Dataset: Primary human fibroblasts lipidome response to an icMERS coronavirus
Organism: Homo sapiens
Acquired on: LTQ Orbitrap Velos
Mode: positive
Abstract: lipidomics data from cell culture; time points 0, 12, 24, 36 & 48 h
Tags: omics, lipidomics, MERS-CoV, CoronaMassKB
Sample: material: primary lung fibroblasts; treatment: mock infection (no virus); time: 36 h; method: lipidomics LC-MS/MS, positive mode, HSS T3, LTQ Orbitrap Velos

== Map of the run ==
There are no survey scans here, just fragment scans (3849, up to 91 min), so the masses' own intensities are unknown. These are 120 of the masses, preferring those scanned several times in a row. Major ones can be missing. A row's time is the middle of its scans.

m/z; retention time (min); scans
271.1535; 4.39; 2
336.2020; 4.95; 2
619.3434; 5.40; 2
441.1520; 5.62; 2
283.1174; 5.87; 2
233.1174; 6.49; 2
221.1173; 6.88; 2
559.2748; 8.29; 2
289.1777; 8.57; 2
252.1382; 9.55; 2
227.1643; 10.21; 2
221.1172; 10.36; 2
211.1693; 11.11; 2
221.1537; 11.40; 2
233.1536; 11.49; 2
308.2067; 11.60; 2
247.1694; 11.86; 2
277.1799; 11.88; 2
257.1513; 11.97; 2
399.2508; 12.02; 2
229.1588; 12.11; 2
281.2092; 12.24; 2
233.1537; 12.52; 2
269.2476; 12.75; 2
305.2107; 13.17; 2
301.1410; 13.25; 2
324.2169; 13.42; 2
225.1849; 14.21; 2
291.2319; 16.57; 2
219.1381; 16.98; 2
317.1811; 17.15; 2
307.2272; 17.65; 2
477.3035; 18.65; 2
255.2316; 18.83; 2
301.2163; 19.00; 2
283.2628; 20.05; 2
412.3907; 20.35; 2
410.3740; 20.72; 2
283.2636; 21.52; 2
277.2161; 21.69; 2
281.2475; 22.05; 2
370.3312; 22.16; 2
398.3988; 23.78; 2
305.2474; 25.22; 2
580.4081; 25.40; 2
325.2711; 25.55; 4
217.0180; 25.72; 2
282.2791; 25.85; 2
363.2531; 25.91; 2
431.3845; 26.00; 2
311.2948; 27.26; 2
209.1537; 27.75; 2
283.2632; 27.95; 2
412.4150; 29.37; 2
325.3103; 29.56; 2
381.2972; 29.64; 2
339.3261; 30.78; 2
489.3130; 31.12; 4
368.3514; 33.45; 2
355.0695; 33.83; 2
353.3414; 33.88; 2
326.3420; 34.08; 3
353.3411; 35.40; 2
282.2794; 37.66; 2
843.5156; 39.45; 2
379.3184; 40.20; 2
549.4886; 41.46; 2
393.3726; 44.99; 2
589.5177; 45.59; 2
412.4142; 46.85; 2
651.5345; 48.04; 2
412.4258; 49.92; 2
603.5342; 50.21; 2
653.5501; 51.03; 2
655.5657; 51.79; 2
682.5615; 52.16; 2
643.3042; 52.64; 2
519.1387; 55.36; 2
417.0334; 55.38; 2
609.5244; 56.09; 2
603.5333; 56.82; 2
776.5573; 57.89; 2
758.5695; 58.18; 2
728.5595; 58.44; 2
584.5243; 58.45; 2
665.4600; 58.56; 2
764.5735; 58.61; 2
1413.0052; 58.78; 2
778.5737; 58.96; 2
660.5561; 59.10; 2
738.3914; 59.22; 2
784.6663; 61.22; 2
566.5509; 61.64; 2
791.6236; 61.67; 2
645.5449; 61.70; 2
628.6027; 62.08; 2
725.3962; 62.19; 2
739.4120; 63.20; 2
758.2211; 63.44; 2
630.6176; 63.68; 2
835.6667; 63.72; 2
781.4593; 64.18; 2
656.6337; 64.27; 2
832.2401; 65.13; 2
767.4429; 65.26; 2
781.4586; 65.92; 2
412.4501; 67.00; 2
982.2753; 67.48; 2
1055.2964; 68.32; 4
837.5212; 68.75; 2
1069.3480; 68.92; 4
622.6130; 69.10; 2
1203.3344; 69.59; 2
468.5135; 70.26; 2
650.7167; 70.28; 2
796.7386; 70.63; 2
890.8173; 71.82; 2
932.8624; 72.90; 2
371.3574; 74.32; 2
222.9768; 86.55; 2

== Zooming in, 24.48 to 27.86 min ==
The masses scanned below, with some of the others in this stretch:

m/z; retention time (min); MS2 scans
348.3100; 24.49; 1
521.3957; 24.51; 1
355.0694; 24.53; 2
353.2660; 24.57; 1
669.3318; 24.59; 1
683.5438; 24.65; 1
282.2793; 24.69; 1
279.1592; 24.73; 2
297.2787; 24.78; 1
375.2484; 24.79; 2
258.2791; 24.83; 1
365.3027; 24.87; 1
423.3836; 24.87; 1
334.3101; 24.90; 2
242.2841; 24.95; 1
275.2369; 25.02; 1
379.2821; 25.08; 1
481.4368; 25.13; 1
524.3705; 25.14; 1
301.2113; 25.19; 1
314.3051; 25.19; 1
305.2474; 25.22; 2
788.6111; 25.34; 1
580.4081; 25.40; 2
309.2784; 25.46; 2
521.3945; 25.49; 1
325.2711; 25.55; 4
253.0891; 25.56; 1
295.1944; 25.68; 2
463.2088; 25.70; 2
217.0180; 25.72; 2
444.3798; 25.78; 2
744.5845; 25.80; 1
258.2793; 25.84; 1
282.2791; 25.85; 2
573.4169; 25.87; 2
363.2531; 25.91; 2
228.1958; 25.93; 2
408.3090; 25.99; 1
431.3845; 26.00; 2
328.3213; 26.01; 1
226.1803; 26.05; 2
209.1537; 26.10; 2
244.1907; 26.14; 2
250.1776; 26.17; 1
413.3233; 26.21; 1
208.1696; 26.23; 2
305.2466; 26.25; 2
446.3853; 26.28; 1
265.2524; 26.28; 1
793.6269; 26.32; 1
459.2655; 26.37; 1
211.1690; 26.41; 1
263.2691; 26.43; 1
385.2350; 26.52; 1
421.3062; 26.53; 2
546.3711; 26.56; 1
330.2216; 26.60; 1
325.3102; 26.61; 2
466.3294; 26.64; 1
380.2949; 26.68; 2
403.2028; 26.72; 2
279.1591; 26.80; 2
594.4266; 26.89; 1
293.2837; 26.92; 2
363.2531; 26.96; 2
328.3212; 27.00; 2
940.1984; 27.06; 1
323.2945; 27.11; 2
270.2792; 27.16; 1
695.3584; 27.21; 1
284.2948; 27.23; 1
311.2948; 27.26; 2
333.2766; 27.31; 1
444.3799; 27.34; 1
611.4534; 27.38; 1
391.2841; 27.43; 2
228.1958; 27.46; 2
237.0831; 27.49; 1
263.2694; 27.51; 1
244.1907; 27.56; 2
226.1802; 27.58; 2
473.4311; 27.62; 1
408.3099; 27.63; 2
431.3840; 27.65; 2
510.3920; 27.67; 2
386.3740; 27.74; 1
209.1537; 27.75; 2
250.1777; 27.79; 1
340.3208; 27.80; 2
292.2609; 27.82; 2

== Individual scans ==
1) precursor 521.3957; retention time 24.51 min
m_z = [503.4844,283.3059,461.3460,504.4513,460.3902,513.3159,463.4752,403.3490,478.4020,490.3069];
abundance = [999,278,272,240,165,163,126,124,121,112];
Best ion formula, uncertain: C30H53N2O5+. A better scan would help confirm this. Some main peaks are unassigned, so the spectrum may be mixed.

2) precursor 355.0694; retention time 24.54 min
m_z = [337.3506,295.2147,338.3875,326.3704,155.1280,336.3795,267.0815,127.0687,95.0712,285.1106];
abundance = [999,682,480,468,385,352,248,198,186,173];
Likely siloxane background ion. A better scan would help confirm this.

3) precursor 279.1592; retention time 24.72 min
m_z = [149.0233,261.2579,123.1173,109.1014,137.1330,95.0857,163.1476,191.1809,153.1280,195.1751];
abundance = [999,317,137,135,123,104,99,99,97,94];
C16H23O4+; most likely C16H22O4 as [M+H]+. No structure assigned. Likely class: Benzene and substituted derivatives.
Fragment ions:
  195.1751: C13H23O+
  163.1476: C12H19+
  153.1280: C10H17O+
  149.0233: C8H5O3+
  137.1330: C10H17+
  123.1173: C9H15+
  109.1014: C8H13+
  95.0857: C7H11+
Ranked candidates for C16H22O4 [M+H]+:
  15% Dibutyl phthalate, CCCCOC(=O)c1ccccc1C(=O)OCCCC
  9% Diisobutyl phthalate, CC(C)COC(=O)c1ccccc1C(=O)OCC(C)C
  5% MEHP, CCCCC(CC)COC(=O)c1ccccc1C(=O)O
  71% other

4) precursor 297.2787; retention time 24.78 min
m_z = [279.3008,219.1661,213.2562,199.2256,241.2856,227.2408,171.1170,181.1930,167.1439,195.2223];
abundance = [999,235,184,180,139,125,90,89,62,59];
Composition C19H37O2+; not identified further. A better scan would help confirm this. Some main peaks are unassigned, so the spectrum may be mixed.

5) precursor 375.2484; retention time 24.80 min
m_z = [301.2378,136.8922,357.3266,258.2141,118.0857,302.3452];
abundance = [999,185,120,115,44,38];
Ranked ion formulas (unconfirmed): C18H35N2O6+, score 0.16.

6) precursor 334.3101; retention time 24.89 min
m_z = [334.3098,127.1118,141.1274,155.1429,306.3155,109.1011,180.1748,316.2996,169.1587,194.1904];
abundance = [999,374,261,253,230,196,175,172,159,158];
Composition C22H40NO+; not identified further.
Fragment ions:
  334.3098: precursor
  316.2996: C22H38N+
  306.3155: C21H40N+
  194.1904: C13H24N+
  180.1748: C12H22N+
  169.1587: C11H21O+
  155.1429: C10H19O+
  141.1274: C9H17O+
  127.1118: C8H15O+
  109.1011: C8H13+

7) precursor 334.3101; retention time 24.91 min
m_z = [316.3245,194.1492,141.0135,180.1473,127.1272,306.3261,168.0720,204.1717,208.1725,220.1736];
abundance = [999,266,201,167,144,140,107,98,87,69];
Composition C22H40NO+; not identified further. A better scan would help confirm this. Some main peaks are unassigned, so the spectrum may be mixed.

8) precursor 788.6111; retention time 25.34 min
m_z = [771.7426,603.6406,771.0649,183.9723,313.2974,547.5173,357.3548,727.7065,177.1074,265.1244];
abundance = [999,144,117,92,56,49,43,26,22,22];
Best ion formula, uncertain: C40H86NO13+. A better scan would help confirm this. Some main peaks are unassigned, so the spectrum may be mixed.

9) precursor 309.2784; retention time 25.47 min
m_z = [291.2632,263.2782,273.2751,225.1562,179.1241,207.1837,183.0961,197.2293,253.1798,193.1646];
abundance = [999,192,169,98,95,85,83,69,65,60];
Best ion formula, uncertain: C20H37O2+.

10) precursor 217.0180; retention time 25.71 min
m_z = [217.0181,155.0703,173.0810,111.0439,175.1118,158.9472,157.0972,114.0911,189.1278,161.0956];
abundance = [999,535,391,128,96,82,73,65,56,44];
By mass alone: 111.0439 C6H7O2+.

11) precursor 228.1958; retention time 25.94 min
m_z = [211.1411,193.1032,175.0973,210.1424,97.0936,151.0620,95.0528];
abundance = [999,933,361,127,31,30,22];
Best ion formula, uncertain: C13H26NO2+. A better scan would help confirm this. Some main peaks are unassigned, so the spectrum may be mixed.

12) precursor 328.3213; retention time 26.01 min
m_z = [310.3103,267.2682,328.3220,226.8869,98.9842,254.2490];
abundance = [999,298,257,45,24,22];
Tentatively NAE 18:0, CCCCCCCCCCCCCCCCCC(=O)NCCO or a related isomer (C20H41NO2, [M+H]+).
Fragment ions:
  328.3220: precursor
  310.3103: C20H40NO+
  267.2682: C18H35O+
Ranked candidates for C20H41NO2 [M+H]+:
  17% NAE 18:0, CCCCCCCCCCCCCCCCCC(=O)NCCO
  7% N-(hydroxymethyl)-N-methyloctadecanamide, CCCCCCCCCCCCCCCCCC(=O)N(C)CO
  76% other

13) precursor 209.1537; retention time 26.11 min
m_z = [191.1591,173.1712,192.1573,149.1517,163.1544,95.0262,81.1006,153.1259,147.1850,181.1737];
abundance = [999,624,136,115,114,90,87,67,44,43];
Composition C13H21O2+; not identified further. A better scan would help confirm this. Some main peaks are unassigned, so the spectrum may be mixed.

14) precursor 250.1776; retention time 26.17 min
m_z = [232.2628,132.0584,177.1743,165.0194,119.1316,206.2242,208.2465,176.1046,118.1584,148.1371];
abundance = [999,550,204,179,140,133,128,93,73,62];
Composition C13H25NNaO2+; not identified further. Another ion of the same compound would help confirm this. Some main peaks are unassigned, so the spectrum may be mixed.

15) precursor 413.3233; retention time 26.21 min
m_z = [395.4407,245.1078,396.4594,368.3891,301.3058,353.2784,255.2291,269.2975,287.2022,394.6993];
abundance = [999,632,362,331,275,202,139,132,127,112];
Best ion formula, uncertain: C22H46NaO5+. Another ion of the same compound would help confirm this.

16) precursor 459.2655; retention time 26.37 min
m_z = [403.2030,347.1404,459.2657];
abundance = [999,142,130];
Best ion formula, uncertain: C27H40O4P+.
Fragment ions:
  459.2657: precursor
  403.2030: C23H32O4P+
  347.1404: C19H24O4P+

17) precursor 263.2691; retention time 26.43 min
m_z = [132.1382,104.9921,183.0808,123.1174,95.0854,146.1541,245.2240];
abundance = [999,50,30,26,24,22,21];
Best ion formula, uncertain: C14H35N2O2+.
Fragment ions:
  132.1382: C7H18NO+

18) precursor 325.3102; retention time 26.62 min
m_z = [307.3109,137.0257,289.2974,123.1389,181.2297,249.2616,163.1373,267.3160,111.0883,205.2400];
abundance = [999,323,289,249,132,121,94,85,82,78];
Composition C21H41O2+; not identified further. A better scan would help confirm this. Some main peaks are unassigned, so the spectrum may be mixed.

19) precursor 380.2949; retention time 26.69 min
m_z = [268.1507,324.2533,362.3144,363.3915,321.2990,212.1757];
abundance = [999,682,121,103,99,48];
Composition C26H38NO+; not identified further. A better scan would help confirm this. Some main peaks are unassigned, so the spectrum may be mixed.

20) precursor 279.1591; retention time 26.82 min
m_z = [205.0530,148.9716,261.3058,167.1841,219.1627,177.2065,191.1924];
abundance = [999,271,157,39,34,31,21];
Composition C16H23O4+; not identified further. A better scan would help confirm this. Some main peaks are unassigned, so the spectrum may be mixed.

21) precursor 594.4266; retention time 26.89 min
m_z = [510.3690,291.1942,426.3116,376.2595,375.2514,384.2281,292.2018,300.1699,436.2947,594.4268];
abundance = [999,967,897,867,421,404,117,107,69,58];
Ranked ion formulas (unconfirmed): C36H56N3O4+, score 0.51. Under C36H56N3O4+: assigned ions: 510.3690 C31H48N3O3+, 436.2947 C27H38N3O2+, 426.3116 C26H40N3O2+, 384.2281 C22H30N3O3+, 376.2595 C21H34N3O3+, 300.1699 C17H22N3O2+, 292.2018 C16H26N3O2+.

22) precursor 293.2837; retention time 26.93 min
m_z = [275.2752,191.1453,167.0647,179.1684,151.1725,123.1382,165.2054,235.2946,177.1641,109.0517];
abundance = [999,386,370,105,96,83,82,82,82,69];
Composition C20H37O+; not identified further. A better scan would help confirm this.

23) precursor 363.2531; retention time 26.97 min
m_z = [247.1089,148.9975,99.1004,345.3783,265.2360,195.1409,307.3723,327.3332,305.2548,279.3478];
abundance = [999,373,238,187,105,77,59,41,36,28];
Composition C22H35O4+; not identified further. A better scan would help confirm this. Some main peaks are unassigned, so the spectrum may be mixed.

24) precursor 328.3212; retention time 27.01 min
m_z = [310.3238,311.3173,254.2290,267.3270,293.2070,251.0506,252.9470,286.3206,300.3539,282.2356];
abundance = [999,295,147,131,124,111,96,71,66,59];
Best ion formula, uncertain: C20H42NO2+. Some main peaks are unassigned, so the spectrum may be mixed.

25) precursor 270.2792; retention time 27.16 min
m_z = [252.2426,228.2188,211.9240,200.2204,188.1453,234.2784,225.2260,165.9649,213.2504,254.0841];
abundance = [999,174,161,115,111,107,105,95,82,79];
Best ion formula, uncertain: C17H36NO+. A better scan would help confirm this.

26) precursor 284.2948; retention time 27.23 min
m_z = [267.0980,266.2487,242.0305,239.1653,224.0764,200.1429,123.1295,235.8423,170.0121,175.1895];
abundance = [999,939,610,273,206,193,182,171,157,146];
Best ion formula, uncertain: C18H38NO+.

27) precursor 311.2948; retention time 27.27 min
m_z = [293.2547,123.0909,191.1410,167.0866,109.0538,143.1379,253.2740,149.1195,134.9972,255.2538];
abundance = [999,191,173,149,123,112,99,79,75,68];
Best ion formula, uncertain: C20H39O2+. A better scan would help confirm this. Some main peaks are unassigned, so the spectrum may be mixed.

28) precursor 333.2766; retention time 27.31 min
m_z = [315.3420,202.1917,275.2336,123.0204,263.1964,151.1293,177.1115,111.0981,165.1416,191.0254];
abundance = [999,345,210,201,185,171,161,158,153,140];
Best ion formula, uncertain: C20H38NaO2+. Another ion of the same compound would help confirm this. Some main peaks are unassigned, so the spectrum may be mixed.

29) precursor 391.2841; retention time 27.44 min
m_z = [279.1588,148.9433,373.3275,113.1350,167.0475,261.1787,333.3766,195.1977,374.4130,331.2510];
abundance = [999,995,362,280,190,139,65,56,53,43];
Best ion formula, uncertain: C24H39O4+. Some main peaks are unassigned, so the spectrum may be mixed.

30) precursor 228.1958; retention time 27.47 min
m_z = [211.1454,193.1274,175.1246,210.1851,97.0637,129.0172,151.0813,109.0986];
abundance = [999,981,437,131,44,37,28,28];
Best ion formula, uncertain: C13H26NO2+. A better scan would help confirm this. Some main peaks are unassigned, so the spectrum may be mixed.

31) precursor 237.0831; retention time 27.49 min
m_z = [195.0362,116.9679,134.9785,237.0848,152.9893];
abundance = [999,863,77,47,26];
Likely inorganic or metal-containing ion.

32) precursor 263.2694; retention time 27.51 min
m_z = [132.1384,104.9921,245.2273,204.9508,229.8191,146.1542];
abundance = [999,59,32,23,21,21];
Best ion formula, uncertain: C14H35N2O2+.
Fragment ions:
  132.1384: C7H18NO+

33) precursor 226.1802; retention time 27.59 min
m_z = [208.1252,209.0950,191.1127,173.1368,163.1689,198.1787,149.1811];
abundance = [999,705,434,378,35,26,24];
Composition C13H24NO2+; not identified further. A better scan would help confirm this. Some main peaks are unassigned, so the spectrum may be mixed.

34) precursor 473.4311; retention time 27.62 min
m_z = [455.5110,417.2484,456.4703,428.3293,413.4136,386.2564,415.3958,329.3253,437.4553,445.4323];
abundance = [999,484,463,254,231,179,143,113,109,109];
Losses from the precursor: HCl to 437.4553.

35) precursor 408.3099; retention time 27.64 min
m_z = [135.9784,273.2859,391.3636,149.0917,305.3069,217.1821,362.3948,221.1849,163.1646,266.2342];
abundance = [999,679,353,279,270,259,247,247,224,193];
Best ion formula, uncertain: C24H42NO4+.

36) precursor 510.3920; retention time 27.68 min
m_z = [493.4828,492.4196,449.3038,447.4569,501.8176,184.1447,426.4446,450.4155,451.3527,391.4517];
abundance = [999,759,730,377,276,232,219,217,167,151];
Composition C26H57NO6P+; not identified further. A better scan would help confirm this. Some main peaks are unassigned, so the spectrum may be mixed.

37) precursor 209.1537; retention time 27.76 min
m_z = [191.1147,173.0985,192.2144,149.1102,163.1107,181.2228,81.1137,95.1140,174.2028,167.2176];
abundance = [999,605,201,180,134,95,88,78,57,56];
Composition C13H21O2+; not identified further. A better scan would help confirm this. Some main peaks are unassigned, so the spectrum may be mixed.

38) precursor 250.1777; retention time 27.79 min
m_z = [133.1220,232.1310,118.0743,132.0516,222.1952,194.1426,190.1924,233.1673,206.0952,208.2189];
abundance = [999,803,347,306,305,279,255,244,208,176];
Composition C13H25NNaO2+; not identified further. Another ion of the same compound would help confirm this. Some main peaks are unassigned, so the spectrum may be mixed.

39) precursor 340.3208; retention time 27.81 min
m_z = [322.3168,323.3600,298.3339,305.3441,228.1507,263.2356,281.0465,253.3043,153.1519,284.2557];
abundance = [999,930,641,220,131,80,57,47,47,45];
Best ion formula, uncertain: C21H42NO2+. Some main peaks are unassigned, so the spectrum may be mixed.

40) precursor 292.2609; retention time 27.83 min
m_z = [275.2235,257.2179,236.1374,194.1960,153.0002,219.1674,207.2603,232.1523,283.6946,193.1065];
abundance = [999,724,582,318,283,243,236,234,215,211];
No annotation.

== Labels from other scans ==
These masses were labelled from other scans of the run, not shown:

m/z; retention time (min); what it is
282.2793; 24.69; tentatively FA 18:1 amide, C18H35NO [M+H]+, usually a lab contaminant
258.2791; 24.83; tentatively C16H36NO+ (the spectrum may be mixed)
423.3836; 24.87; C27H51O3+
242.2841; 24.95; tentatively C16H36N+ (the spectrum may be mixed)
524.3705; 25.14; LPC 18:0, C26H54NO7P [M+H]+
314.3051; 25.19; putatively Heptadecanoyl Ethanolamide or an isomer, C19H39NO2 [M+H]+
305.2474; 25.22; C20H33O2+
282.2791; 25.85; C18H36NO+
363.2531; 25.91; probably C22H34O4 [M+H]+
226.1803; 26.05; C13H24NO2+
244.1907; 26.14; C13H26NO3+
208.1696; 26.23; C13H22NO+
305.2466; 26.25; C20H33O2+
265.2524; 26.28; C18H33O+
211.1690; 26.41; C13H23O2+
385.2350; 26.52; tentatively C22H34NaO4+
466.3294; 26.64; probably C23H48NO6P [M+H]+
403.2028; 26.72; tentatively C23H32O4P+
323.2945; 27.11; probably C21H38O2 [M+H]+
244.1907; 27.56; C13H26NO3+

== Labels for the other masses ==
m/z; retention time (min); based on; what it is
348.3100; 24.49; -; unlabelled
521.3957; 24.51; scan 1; tentatively C30H53N2O5+ (the spectrum may be mixed)
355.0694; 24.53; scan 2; probably a siloxane background ion
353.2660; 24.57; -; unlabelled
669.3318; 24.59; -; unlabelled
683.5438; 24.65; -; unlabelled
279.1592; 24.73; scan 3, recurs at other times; probably C16H22O4 [M+H]+ (perhaps background, or a peak's tail)
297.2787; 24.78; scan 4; probably C19H37O2+ (the spectrum may be mixed)
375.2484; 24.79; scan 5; unlabelled
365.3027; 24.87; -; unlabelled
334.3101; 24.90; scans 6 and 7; C22H40NO+
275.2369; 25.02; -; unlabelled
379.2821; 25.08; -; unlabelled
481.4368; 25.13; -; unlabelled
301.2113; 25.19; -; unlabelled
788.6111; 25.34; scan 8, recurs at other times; tentatively C40H86NO13+ (the spectrum may be mixed) (perhaps background, or a peak's tail)
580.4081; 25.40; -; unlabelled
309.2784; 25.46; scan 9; tentatively C20H37O2+
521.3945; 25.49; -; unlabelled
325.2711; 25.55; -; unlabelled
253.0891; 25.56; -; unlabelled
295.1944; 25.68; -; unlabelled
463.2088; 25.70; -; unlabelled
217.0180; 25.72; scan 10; unlabelled
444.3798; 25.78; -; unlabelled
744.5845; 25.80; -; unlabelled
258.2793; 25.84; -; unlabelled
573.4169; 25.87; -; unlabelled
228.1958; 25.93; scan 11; tentatively C13H26NO2+ (the spectrum may be mixed)
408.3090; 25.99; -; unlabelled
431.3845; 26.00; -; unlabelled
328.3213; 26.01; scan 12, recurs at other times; tentatively NAE 18:0 or an isomer, C20H41NO2 [M+H]+ (perhaps background, or a peak's tail)
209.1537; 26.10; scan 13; probably C13H21O2+ (the spectrum may be mixed)
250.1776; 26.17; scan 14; probably C13H25NNaO2+ (the spectrum may be mixed)
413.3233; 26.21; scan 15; tentatively C22H46NaO5+
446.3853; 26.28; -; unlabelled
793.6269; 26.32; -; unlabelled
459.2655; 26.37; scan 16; tentatively C27H40O4P+
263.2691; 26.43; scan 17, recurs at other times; tentatively C14H35N2O2+ (perhaps background, or a peak's tail)
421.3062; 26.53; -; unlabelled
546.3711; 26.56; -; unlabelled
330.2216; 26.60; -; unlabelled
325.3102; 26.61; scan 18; probably C21H41O2+ (the spectrum may be mixed)
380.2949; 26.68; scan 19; probably C26H38NO+ (the spectrum may be mixed)
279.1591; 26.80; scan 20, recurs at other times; probably C16H23O4+ (the spectrum may be mixed) (perhaps background, or a peak's tail)
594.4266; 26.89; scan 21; unlabelled
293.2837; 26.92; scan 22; probably C20H37O+
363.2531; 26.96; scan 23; probably C22H35O4+ (the spectrum may be mixed)
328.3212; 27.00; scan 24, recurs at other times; tentatively C20H42NO2+ (the spectrum may be mixed) (perhaps background, or a peak's tail)
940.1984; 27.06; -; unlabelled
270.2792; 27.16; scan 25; tentatively C17H36NO+
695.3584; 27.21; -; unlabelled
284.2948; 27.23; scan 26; tentatively C18H38NO+
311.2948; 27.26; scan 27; tentatively C20H39O2+ (the spectrum may be mixed)
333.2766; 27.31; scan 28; tentatively C20H38NaO2+ (the spectrum may be mixed)
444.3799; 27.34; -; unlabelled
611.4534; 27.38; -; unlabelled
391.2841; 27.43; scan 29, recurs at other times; tentatively C24H39O4+ (the spectrum may be mixed) (perhaps background, or a peak's tail)
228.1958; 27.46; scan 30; tentatively C13H26NO2+ (the spectrum may be mixed)
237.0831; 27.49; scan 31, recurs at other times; probably an inorganic or metal-containing ion (perhaps background, or a peak's tail)
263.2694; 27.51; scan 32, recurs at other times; tentatively C14H35N2O2+ (perhaps background, or a peak's tail)
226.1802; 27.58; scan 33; probably C13H24NO2+ (the spectrum may be mixed)
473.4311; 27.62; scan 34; unlabelled
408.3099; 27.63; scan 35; tentatively C24H42NO4+
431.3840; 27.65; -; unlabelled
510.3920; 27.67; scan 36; probably C26H57NO6P+ (the spectrum may be mixed)
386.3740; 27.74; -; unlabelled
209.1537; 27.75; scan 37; probably C13H21O2+ (the spectrum may be mixed)
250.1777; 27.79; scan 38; probably C13H25NNaO2+ (the spectrum may be mixed)
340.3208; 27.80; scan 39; tentatively C21H42NO2+ (the spectrum may be mixed)
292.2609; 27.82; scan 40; unlabelled